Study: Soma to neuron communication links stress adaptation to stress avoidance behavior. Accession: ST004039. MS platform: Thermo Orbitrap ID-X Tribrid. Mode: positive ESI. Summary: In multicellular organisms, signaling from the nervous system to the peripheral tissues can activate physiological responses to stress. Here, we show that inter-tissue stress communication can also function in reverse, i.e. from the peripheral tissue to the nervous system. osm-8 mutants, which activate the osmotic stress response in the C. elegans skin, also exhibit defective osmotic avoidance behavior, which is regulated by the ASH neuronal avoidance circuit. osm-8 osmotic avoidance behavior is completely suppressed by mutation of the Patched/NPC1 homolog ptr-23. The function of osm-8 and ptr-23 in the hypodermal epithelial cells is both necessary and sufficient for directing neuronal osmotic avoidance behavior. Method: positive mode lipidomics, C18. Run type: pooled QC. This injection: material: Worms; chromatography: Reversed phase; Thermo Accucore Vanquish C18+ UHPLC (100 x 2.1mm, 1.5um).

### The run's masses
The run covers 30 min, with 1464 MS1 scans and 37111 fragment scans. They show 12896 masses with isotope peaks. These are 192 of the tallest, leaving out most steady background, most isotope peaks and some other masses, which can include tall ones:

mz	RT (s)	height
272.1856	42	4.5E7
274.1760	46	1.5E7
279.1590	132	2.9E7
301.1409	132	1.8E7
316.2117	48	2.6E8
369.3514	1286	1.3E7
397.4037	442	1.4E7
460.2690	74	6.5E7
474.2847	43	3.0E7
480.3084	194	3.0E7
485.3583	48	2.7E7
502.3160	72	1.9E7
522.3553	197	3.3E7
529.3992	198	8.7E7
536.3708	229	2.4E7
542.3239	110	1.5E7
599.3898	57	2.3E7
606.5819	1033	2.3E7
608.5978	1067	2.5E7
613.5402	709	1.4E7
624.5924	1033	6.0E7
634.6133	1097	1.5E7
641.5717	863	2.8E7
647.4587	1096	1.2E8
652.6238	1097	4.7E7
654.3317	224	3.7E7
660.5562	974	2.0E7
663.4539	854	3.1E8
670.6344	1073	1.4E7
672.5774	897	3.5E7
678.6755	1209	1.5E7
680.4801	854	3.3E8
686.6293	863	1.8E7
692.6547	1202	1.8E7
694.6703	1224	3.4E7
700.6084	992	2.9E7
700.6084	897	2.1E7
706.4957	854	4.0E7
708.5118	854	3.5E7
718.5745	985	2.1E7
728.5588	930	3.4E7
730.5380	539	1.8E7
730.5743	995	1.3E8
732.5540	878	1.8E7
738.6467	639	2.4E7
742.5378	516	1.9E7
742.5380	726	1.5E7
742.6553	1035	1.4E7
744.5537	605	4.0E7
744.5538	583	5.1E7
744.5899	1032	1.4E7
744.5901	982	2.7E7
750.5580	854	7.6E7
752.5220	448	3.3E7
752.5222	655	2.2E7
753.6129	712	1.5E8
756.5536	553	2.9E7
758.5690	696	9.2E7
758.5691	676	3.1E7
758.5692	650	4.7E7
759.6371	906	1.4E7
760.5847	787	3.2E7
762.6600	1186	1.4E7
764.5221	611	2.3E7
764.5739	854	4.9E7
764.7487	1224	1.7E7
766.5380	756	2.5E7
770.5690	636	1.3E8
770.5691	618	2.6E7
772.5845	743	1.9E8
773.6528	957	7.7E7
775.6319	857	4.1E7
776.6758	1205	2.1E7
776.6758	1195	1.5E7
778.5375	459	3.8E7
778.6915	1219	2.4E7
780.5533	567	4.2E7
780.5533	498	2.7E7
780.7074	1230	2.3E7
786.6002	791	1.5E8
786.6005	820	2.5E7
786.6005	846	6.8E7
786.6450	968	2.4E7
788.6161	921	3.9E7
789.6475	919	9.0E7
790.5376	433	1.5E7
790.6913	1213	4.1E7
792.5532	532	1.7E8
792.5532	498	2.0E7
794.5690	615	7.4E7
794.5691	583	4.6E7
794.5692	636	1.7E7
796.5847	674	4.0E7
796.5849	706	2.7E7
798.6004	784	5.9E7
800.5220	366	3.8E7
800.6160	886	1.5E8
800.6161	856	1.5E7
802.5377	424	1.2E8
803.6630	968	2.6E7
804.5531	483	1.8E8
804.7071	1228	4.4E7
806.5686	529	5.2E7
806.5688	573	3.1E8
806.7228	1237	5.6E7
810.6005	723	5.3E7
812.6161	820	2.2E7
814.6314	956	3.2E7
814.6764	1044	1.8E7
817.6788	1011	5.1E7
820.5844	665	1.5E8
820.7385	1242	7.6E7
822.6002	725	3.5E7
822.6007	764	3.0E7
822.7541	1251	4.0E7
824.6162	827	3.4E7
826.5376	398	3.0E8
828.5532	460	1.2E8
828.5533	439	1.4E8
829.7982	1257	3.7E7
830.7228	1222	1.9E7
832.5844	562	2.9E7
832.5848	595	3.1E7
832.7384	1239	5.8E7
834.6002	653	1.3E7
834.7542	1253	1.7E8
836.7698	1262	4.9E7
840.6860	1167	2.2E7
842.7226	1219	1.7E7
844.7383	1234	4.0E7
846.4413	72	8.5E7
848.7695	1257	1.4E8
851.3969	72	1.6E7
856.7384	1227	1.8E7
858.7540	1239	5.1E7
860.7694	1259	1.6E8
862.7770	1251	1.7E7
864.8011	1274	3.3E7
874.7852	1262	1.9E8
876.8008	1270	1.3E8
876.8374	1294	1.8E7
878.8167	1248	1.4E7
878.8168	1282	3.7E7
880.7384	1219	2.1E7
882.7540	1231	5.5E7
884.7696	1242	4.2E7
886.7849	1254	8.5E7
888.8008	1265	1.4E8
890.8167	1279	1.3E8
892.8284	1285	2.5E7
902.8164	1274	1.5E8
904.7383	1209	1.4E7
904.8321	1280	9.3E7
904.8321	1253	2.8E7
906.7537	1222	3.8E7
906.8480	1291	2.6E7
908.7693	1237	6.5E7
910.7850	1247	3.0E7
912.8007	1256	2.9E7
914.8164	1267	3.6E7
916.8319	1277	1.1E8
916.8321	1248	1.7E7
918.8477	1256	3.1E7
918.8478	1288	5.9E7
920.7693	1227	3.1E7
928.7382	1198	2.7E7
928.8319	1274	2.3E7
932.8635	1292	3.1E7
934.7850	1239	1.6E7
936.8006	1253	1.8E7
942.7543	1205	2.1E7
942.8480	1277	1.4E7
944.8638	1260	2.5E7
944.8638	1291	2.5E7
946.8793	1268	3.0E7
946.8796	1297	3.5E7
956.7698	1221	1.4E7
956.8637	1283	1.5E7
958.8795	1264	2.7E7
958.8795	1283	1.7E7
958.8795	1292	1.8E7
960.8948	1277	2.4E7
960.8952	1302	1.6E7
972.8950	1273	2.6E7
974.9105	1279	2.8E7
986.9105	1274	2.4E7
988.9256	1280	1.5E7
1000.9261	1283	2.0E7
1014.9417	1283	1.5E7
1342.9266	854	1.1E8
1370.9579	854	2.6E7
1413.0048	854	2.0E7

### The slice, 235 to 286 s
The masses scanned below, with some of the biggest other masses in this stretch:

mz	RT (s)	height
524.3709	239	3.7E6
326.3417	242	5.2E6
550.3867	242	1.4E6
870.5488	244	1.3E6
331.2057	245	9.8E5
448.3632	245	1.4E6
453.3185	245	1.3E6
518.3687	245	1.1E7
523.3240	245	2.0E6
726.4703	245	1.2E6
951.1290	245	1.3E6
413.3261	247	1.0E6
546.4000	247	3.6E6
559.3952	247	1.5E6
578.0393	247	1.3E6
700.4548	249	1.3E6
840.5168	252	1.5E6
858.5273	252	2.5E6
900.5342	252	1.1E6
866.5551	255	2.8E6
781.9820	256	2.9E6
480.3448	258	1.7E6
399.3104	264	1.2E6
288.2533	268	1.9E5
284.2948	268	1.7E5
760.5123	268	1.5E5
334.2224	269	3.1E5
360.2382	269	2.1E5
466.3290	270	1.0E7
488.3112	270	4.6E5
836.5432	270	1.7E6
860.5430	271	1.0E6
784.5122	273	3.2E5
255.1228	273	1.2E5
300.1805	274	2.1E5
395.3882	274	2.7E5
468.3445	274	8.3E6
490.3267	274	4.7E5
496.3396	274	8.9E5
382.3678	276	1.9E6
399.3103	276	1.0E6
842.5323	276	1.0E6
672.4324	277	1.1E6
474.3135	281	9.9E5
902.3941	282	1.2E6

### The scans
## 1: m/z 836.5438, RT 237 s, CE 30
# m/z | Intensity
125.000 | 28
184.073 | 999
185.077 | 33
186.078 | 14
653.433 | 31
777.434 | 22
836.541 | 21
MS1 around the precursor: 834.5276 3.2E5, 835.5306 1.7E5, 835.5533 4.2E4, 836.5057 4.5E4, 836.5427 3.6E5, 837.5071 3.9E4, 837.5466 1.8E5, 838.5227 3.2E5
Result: C46H79NO10P+; most likely C46H78NO10P as [M+H]+. No structure assigned. Confidence 0.88. Class: Glycerophospholipids.
Peak formulas, by exact mass: 836.541 precursor; 184.073 C5H15NO4P+

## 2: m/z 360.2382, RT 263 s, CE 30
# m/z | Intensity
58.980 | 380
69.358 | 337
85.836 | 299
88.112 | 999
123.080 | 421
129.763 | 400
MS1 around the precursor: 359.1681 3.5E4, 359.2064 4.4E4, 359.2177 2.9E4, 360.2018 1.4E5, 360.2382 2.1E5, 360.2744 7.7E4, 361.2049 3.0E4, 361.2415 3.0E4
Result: Best ion formula, uncertain: C18H34NO6+. A better scan would help confirm this. Confidence 0.87. The spectrum may be mixed.
Peak formulas, by exact mass: 123.080 C8H11O+; 88.112 C5H14N+

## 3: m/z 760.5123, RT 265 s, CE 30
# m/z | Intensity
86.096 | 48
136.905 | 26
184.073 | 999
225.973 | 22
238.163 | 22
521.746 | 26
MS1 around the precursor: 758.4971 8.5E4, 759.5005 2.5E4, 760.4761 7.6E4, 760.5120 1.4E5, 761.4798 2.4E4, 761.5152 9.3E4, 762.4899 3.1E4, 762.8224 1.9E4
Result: C40H75NO10P+; most likely C40H74NO10P as [M+H]+. No structure assigned. Confidence 0.75.
Peak formulas, by exact mass: 184.073 C5H15NO4P+; 86.096 C5H12N+

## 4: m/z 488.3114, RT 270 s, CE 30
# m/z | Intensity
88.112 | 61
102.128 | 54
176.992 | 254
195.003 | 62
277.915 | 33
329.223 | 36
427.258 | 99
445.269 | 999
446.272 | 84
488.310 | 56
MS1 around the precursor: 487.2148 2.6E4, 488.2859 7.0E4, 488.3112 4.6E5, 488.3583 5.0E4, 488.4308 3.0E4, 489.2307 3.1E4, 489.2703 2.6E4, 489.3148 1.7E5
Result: Likely the lipid LPE O-18:1 (C23H48NO6P, [M+Na]+). Confidence 0.71.
Peak formulas, by exact mass: 488.310 precursor; 445.269 C21H43NaO6P+ (C2H5N lost); 427.258 C21H41NaO5P+ (C2H7NO lost); 195.003 C3H9NaO6P+; 176.992 C3H7NaO5P+; 102.128 C6H16N+; 88.112 C5H14N+

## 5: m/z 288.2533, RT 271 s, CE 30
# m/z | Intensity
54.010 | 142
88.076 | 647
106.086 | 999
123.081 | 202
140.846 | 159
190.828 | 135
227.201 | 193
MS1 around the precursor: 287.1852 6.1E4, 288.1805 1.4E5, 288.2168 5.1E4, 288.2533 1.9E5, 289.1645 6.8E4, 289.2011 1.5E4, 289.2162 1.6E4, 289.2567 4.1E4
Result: [M+H]+ of C16H33NO3: Lauryl diethanolamide, CCCCCCCCCCCC(=O)N(CCO)CCO, or an isomer much like it. Confidence 0.96. Class: Fatty Acyls.
Ranked candidates for C16H33NO3 [M+H]+: Lauryl diethanolamide, CCCCCCCCCCCC(=O)N(CCO)CCO (0.15); not listed (0.85)
Peak formulas, by exact mass: 227.201 C14H27O2+ (C2H7NO lost); 123.081 C8H11O+; 106.086 C4H12NO2+; 88.076 C4H10NO+

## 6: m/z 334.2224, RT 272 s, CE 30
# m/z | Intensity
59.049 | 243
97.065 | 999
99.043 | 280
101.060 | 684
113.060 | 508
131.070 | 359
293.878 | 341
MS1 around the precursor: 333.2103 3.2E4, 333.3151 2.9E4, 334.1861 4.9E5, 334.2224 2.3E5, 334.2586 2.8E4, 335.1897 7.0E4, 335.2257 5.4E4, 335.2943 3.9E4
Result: The ion is C16H32NO6+. Confidence 0.95.
Peak formulas, by exact mass: 131.070 C6H11O3+; 113.060 C6H9O2+; 101.060 C5H9O2+; 99.043 C5H7O2+; 97.065 C6H9O+; 59.049 C3H7O+

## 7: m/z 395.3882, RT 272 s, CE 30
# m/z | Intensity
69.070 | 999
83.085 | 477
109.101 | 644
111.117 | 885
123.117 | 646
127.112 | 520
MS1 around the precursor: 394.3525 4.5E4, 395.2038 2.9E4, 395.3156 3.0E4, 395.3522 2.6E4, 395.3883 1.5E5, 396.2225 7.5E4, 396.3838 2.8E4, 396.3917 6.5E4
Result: The ion is C26H51O2+. Confidence 0.98.
Peak formulas, by exact mass: 127.112 C8H15O+; 123.117 C9H15+; 111.117 C8H15+; 109.101 C8H13+; 83.085 C6H11+; 69.070 C5H9+

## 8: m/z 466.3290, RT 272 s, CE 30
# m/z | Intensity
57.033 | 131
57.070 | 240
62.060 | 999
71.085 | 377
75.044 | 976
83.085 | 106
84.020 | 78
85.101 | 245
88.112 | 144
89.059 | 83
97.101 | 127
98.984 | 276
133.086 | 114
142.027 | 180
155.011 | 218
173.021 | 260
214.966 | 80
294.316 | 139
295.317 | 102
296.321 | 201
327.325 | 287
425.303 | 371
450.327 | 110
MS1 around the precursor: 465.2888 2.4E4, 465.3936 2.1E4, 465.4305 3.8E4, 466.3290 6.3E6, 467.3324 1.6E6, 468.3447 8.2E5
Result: Comes out with scan 4, and together they fit one molecule, C23H48NO6P, as [M+Na]+ there and [M+H]+ here. That would make the ion C23H49NO6P+.
Peak formulas, by exact mass: 425.303 C21H46O6P+ (C2H3N lost); 327.325 C21H43O2+; 173.021 C3H10O6P+; 155.011 C3H8O5P+; 142.027 C2H9NO4P+; 98.984 H4O4P+; 97.101 C7H13+; 88.112 C5H14N+; 85.101 C6H13+; 83.085 C6H11+; 75.044 C3H7O2+; 71.085 C5H11+; 62.060 C2H8NO+; 57.070 C4H9+; 57.033 C3H5O+

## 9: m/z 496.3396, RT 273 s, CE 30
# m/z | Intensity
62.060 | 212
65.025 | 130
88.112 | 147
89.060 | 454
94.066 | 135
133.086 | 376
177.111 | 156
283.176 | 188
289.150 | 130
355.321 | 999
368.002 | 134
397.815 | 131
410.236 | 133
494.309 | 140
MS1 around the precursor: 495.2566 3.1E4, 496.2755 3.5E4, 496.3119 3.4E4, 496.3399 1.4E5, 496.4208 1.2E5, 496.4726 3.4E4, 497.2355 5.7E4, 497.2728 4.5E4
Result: The ion is C24H51NO7P+. Confidence 1.00. Class: Glycerophospholipids.
Peak formulas, by exact mass: 355.321 C22H43O3+; 94.066 C6H8N+; 88.112 C5H14N+; 65.025 C4H3N+•; 62.060 C2H8NO+

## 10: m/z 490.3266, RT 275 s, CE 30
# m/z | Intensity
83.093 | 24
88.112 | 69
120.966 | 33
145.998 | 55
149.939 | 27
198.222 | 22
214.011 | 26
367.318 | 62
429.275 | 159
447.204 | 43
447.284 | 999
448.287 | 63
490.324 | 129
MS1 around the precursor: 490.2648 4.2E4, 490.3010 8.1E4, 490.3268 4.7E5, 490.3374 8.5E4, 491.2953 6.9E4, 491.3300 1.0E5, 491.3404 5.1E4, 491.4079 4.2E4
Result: Likely the lipid LPE O-18:0 (C23H50NO6P, [M+Na]+). Confidence 0.82.
Peak formulas, by exact mass: 490.324 precursor; 447.284 C21H45NaO6P+ (C2H5N lost); 367.318 C21H44NaO3+; 145.998 C2H6NNaO3P+; 88.112 C5H14N+

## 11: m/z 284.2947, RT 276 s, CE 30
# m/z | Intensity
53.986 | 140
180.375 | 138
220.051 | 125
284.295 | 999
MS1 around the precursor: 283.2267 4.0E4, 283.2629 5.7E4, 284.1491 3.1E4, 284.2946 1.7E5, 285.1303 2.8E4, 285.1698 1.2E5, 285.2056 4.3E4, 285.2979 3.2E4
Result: The ion is C18H38NO+. Possibly formed in the source.

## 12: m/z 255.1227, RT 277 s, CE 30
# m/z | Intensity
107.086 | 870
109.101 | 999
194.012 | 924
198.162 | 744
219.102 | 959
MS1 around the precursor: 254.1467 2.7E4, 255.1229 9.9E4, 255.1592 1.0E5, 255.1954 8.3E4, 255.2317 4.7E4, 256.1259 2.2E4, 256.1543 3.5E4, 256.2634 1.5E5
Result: Best ion formula, uncertain: C13H19O5+. Another ion of the same compound would help confirm this. Confidence 0.80. The spectrum may be mixed.
Peak formulas, by exact mass: 219.102 C13H15O3+ (2 H2O lost); 109.101 C8H13+; 107.086 C8H11+

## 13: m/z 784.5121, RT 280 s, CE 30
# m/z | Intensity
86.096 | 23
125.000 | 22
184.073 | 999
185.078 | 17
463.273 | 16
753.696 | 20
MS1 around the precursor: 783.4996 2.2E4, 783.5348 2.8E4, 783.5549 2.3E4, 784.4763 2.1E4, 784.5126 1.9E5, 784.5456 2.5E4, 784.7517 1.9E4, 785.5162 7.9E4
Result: A weak lead: PC 34:5;O2, C42H74NO10P, [M+H]+. Confidence 0.62.
Peak formulas, by exact mass: 184.073 C5H15NO4P+

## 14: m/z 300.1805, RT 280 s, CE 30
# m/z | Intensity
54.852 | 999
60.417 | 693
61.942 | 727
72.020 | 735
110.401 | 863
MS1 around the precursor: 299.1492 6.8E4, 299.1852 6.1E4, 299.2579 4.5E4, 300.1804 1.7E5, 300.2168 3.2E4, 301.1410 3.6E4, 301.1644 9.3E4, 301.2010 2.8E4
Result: Best ion formula, uncertain: C15H26NO5+. A better scan would help confirm this. Some main peaks are unassigned, so the spectrum may be mixed.

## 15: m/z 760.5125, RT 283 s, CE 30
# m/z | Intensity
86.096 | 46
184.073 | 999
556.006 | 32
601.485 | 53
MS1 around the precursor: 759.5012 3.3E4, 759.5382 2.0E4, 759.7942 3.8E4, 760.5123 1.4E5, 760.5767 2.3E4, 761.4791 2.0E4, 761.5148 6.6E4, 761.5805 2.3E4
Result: A weak lead: PS 34:2, C40H74NO10P, [M+H]+. Confidence 0.65.
Peak formulas, by exact mass: 184.073 C5H15NO4P+; 86.096 C5H12N+

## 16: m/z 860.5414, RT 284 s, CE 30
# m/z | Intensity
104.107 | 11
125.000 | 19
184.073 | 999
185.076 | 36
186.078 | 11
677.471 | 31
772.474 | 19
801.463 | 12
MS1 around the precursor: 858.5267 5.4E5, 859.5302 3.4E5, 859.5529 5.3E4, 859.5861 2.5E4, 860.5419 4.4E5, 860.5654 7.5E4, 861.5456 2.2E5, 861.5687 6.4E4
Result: Best ion formula, uncertain: C46H80NNaO10P+. Another ion of the same compound would help confirm this. Confidence 0.77.

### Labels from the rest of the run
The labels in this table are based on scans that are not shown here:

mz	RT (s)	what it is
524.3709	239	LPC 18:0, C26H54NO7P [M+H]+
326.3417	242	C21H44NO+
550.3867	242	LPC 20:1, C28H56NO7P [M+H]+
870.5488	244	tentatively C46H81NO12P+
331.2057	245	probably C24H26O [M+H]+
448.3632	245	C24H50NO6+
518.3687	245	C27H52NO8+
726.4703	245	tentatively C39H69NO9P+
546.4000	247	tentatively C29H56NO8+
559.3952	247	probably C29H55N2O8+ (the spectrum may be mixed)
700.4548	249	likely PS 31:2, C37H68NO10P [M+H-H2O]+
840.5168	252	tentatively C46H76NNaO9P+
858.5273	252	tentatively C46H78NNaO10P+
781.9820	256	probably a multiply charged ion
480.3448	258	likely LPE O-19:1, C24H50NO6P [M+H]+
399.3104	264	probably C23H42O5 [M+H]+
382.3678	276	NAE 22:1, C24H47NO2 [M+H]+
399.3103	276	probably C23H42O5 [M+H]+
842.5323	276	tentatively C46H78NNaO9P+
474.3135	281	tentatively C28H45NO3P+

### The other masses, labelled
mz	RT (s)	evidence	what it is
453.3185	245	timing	probably [M+Na]+ of the molecule that gives 448.3632 (C24H46O6)
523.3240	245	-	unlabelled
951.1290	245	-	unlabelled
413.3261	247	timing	probably [M+H-H2O]+ of the molecule that gives 448.3632 (C24H46O6)
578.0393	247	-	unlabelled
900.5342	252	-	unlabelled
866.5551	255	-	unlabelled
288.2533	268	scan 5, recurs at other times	Lauryl diethanolamide or an isomer, C16H33NO3 [M+H]+, usually a lab contaminant (perhaps background, or a peak's tail)
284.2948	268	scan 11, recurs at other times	probably C18H38NO+ (perhaps background, or a peak's tail)
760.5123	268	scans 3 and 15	tentatively PS 34:2, C40H74NO10P [M+H]+
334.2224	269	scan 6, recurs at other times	C16H32NO6+ (perhaps background, or a peak's tail)
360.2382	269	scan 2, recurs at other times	tentatively C18H34NO6+ (the spectrum may be mixed) (perhaps background, or a peak's tail)
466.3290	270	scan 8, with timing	probably [M+H]+ of the molecule that gives 488.3112 (likely LPE O-18:1)
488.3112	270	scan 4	likely LPE O-18:1, C23H48NO6P [M+Na]+
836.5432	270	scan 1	probably C46H78NO10P [M+H]+
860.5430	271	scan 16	tentatively C46H80NNaO10P+
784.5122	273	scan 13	tentatively PC 34:5;O2, C42H74NO10P [M+H]+
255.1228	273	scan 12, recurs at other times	tentatively C13H19O5+ (the spectrum may be mixed) (perhaps background, or a peak's tail)
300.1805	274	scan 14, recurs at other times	tentatively C15H26NO5+ (the spectrum may be mixed) (perhaps background, or a peak's tail)
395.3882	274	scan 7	C26H51O2+
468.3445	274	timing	probably [M+H]+ of the molecule that gives 490.3267 (likely LPE O-18:0)
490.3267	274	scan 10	likely LPE O-18:0, C23H50NO6P [M+Na]+
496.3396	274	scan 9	C24H51NO7P+
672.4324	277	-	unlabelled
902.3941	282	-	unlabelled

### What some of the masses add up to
- At 245 s, 3 masses probably come from one molecule, C24H46O6: 448.3632 [M+NH4]+, 453.3185 [M+Na]+ and 413.3261 [M+H-H2O]+.
- At 270 s, 2 masses probably come from one molecule, likely LPE O-18:1 (C23H48NO6P): 488.3112 [M+Na]+ and 466.3290 [M+H]+.
- At 274 s, 2 masses probably come from one molecule, likely LPE O-18:0 (C23H50NO6P): 490.3267 [M+Na]+ and 468.3445 [M+H]+.